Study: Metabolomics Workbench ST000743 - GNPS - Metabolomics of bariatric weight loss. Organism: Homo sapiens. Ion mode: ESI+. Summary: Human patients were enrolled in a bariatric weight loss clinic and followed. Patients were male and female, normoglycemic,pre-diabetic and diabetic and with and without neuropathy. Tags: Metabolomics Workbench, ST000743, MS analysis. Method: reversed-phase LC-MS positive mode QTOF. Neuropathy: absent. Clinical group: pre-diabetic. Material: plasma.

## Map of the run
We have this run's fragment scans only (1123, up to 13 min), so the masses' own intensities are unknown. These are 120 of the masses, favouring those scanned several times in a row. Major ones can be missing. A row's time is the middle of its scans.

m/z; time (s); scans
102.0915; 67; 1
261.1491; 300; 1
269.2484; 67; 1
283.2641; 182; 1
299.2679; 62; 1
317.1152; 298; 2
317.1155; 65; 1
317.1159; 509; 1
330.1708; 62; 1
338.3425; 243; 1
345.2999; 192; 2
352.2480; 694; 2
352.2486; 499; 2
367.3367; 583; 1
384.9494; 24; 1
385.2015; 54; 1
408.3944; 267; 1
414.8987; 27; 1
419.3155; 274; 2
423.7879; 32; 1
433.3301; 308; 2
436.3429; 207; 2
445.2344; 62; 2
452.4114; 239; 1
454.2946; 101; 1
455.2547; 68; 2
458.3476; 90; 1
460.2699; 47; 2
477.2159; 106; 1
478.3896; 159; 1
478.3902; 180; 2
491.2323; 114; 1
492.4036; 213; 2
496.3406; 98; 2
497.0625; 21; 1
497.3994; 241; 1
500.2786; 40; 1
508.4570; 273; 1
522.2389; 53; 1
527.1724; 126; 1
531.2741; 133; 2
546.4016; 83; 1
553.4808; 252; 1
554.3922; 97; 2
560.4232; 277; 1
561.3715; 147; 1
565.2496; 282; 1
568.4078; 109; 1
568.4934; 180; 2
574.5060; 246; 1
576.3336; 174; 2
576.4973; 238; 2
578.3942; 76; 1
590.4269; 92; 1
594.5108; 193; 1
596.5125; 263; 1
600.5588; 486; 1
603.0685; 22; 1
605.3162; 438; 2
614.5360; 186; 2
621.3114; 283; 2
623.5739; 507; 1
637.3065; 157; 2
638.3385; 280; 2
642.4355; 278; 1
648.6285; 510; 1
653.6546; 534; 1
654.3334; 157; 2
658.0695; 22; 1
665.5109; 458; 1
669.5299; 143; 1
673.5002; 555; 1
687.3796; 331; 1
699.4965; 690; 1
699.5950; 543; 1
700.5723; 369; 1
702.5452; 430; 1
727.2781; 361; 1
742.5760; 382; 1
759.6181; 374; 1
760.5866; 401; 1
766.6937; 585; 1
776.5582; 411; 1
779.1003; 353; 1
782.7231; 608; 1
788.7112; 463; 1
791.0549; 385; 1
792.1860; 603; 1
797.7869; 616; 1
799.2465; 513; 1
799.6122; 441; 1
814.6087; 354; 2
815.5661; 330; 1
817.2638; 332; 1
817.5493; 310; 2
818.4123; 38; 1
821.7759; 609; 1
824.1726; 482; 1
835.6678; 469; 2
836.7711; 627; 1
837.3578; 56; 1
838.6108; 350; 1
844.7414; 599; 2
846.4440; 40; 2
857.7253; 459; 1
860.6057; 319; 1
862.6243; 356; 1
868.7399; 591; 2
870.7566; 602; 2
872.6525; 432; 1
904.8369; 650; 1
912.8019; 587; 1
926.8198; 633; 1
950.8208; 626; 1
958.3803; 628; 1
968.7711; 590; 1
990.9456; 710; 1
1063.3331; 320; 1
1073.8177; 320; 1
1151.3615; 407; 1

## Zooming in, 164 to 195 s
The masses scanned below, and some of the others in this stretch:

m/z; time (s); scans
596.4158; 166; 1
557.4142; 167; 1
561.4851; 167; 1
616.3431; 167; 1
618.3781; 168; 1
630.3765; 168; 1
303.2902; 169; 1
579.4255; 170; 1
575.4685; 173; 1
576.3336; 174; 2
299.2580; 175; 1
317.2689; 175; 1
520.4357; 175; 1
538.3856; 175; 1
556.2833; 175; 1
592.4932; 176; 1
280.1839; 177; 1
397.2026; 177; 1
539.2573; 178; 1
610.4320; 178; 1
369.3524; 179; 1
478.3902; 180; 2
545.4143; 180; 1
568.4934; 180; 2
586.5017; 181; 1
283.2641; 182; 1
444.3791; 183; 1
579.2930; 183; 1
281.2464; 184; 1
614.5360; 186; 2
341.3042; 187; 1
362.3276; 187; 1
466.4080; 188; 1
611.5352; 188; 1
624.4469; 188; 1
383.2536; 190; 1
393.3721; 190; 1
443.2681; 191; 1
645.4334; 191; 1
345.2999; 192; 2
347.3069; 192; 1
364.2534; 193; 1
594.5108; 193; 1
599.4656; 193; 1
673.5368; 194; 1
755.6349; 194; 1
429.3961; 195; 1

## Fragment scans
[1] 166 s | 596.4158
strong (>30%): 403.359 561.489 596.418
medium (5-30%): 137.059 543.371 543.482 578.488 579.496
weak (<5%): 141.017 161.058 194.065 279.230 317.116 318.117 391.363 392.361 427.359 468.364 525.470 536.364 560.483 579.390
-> Likely formula C33H54O8 ([M+NH4]+, ion C33H58NO8+).
Annotated peaks: m/z 596.418 C33H58NO8+ (precursor); m/z 543.371 C33H51O6+; m/z 427.359 C29H47O2+; m/z 403.359 C27H47O2+; m/z 137.059 C8H9O2+

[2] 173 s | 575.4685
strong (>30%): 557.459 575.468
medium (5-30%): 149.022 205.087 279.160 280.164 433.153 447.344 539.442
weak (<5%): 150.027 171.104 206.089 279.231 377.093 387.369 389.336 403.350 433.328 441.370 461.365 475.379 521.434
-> Composition C36H63O5+; not identified further. This ion alone may not settle the call.
Annotated peaks: m/z 575.468 C36H63O5+ (precursor); m/z 557.459 C36H61O4+; m/z 521.434 C36H57O2+; m/z 475.379 C30H51O4+; m/z 461.365 C29H49O4+; m/z 279.231 C18H31O2+; m/z 279.160 C16H23O4+; m/z 205.087 C12H13O3+

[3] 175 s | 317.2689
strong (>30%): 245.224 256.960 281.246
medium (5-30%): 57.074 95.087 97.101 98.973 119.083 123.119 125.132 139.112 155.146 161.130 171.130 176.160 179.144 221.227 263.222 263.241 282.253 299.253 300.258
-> Composition C18H37O4+; not identified further. This scan alone may not settle the call.

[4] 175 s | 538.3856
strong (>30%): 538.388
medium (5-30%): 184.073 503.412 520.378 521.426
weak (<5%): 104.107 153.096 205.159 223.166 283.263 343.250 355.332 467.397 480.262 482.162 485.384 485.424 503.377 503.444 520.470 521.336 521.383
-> [M+H]+ of LPC 19:0, C27H56NO7P (rule-based lipid annotation).
Annotated peaks: m/z 538.388 C27H57NO7P+ (precursor); m/z 520.378 C27H55NO6P+; m/z 283.263 C18H35O2+; m/z 205.159 C14H21O+; m/z 184.073 C5H15NO4P+; m/z 104.107 C5H14NO+

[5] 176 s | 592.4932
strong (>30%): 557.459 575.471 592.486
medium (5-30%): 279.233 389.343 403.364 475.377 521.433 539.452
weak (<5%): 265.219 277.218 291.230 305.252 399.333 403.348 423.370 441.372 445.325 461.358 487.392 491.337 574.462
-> Formula candidates: C36H66NO5+, score 0.67. The first would be C36H62O5 as [M+NH4]+. If C36H66NO5+: fragment formulas: 575.471 C36H63O5+, 557.459 C36H61O4+, 521.433 C36H57O2+, 475.377 C30H51O4+, 389.343 C26H45O2+, 279.233 C18H31O2+.

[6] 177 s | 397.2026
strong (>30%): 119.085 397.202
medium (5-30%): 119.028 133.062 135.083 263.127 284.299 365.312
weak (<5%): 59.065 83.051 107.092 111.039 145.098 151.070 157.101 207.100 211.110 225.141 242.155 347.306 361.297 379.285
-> Best ion formula, uncertain: C24H29O5+. This scan alone may not settle the call.

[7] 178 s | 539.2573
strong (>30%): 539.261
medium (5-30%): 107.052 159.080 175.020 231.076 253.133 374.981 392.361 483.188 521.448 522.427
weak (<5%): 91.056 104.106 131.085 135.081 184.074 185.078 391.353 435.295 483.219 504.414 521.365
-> Fragments with one fitting formula: 135.081 C9H11O+, 131.085 C10H11+, 104.106 C5H14NO+.

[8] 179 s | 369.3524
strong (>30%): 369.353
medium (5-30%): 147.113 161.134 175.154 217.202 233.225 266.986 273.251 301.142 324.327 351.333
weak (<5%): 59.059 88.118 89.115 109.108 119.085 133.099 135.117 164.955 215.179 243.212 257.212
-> Composition C27H45+; not identified further. This scan alone may not settle the call.

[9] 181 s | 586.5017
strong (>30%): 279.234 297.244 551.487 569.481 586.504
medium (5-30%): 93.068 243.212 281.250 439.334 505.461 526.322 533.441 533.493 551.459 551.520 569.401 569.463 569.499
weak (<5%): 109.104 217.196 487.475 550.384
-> Formula candidates: C34H68NO6+, score 0.18.

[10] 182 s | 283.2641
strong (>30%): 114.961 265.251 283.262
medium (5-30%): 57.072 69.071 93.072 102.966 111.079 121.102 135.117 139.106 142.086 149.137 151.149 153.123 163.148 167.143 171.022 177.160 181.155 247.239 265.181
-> Composition C18H35O2+; not identified further. This scan alone may not settle the call.

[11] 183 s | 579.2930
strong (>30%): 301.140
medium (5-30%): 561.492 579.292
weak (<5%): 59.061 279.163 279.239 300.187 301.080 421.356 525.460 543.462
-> Best ion formula, uncertain: C32H44NaO8+. This scan alone may not settle the call.
Annotated peaks: m/z 579.292 C32H44NaO8+ (precursor); m/z 301.140 C16H22NaO4+

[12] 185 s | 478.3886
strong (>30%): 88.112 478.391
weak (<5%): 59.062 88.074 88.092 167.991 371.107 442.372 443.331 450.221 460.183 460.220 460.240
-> Composition C29H52NO4+; not identified further. This scan alone may not settle the call.
Annotated peaks: m/z 478.391 C29H52NO4+ (precursor); m/z 88.112 C5H14N+

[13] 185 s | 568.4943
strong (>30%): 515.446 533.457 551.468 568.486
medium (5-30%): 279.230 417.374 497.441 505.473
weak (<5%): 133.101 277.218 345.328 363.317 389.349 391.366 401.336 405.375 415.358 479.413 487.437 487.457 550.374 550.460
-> Best ion formula, uncertain: C34H66NO5+.
Annotated peaks: m/z 551.468 C34H63O5+; m/z 533.457 C34H61O4+; m/z 515.446 C34H59O3+

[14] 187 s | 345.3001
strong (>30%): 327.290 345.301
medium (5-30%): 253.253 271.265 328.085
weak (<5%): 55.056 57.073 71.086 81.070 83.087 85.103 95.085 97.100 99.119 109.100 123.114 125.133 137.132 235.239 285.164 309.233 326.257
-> A weak lead: MG 17:0, C20H40O4, [M+H]+.
Annotated peaks: m/z 345.301 C20H41O4+ (precursor); m/z 327.290 C20H39O3+; m/z 253.253 C17H33O+

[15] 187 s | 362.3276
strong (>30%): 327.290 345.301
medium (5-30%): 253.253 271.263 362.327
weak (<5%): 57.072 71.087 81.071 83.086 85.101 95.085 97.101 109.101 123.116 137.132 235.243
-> Appears at about the same time as scan 14, and the two masses fit one molecule, C20H40O4, as [M+H]+ there and [M+NH4]+ here. Likely the lipid MG 17:0 (C20H40O4, [M+NH4]+).
Annotated peaks: m/z 362.327 C20H44NO4+ (precursor); m/z 345.301 C20H41O4+; m/z 327.290 C20H39O3+; m/z 271.263 C17H35O2+; m/z 253.253 C17H33O+

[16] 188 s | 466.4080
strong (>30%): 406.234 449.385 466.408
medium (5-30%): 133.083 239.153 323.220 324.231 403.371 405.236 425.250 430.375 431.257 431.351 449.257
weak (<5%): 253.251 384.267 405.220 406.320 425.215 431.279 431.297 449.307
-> Tentatively CCCCCCCCCCCCCCCOCCOCCOCCOCCOCCO or a related isomer (C25H52O6, [M+NH4]+).

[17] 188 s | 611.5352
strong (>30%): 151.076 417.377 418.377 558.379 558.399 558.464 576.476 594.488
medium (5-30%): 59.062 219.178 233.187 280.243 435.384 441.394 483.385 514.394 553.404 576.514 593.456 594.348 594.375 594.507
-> Neutral losses: NH3 to 594.507. Fragments with one fitting formula: 151.076 C9H11O2+.

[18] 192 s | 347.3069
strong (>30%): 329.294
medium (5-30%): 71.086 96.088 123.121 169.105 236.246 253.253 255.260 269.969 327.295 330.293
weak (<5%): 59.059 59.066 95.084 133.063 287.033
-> Formula candidates: C22H39N2O+, score 0.90. The first would be C22H38N2O as [M+H]+. If C22H39N2O+: assigned product ions: 329.294 C22H37N2+, 253.253 C17H33O+, 71.086 C5H11+.

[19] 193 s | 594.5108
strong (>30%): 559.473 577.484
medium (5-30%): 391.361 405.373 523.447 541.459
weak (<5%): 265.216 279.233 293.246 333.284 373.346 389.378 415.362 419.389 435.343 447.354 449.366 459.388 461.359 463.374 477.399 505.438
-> Likely formula C36H64O5 ([M+NH4]+, ion C36H68NO5+).
Annotated peaks: m/z 577.484 C36H65O5+; m/z 559.473 C36H63O4+; m/z 541.459 C36H61O3+; m/z 405.373 C27H49O2+; m/z 279.233 C18H31O2+

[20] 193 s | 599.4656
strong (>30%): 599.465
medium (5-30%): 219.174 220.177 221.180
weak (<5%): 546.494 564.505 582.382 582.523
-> Elutes with scan 19, and the two masses fit one molecule, C36H64O5, as [M+NH4]+ there and [M+Na]+ here. The ion is then C36H64NaO5+.

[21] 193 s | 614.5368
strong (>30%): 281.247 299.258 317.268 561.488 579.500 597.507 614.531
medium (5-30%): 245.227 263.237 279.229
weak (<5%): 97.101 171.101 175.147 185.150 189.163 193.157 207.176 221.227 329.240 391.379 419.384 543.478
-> Likely formula C36H68O6 ([M+NH4]+, ion C36H72NO6+).
Annotated peaks: m/z 614.531 C36H72NO6+ (precursor); m/z 597.507 C36H69O6+; m/z 579.500 C36H67O5+; m/z 561.488 C36H65O4+; m/z 543.478 C36H63O3+; m/z 317.268 C18H37O4+; m/z 299.258 C18H35O3+; m/z 281.247 C18H33O2+; m/z 263.237 C18H31O+; m/z 245.227 C18H29+

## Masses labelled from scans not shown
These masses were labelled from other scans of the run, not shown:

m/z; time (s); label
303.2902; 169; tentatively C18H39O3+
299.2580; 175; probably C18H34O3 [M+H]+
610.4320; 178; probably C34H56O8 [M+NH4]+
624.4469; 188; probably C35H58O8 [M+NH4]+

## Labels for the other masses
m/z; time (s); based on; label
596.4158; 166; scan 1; probably C33H54O8 [M+NH4]+
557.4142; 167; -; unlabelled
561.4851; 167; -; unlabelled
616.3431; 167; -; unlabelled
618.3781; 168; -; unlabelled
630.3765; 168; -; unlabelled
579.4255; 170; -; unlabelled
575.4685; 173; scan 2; probably C36H63O5+
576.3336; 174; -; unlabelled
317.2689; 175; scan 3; probably C18H37O4+
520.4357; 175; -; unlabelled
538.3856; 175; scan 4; LPC 19:0, C27H56NO7P [M+H]+
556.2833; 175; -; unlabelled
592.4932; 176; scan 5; unlabelled
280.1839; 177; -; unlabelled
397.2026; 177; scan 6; tentatively C24H29O5+
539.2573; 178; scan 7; unlabelled
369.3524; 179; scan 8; probably C27H45+
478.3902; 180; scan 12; probably C29H52NO4+
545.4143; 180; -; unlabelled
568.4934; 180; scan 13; tentatively C34H66NO5+
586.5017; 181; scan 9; unlabelled
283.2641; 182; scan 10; probably C18H35O2+
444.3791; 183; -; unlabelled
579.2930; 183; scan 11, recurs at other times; tentatively C32H44NaO8+ (perhaps background, or a peak's tail)
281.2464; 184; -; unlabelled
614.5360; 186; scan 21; probably C36H68O6 [M+NH4]+
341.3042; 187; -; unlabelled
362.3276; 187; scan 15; likely MG 17:0, C20H40O4 [M+NH4]+
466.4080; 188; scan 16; tentatively CCCCCCCCCCCCCCCOCCOCCOCCOCCOCCO or an isomer, C25H52O6 [M+NH4]+, usually a lab contaminant
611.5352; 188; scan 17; unlabelled
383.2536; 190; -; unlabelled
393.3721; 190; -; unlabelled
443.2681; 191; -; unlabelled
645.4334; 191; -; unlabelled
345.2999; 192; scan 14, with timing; probably [M+H]+ of the molecule that gives 362.3276 (likely MG 17:0)
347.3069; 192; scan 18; unlabelled
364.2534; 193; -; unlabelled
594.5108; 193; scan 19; probably C36H64O5 [M+NH4]+
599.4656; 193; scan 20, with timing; probably [M+Na]+ of the molecule that gives 594.5108 (C36H64O5)
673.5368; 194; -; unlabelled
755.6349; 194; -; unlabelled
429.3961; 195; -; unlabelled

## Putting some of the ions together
- At 187 s, 2 masses probably come from one molecule, likely MG 17:0 (C20H40O4): 362.3276 [M+NH4]+ and 345.2999 [M+H]+.
- At 193 s, 2 masses probably come from one molecule, C36H64O5: 594.5108 [M+NH4]+ and 599.4656 [M+Na]+.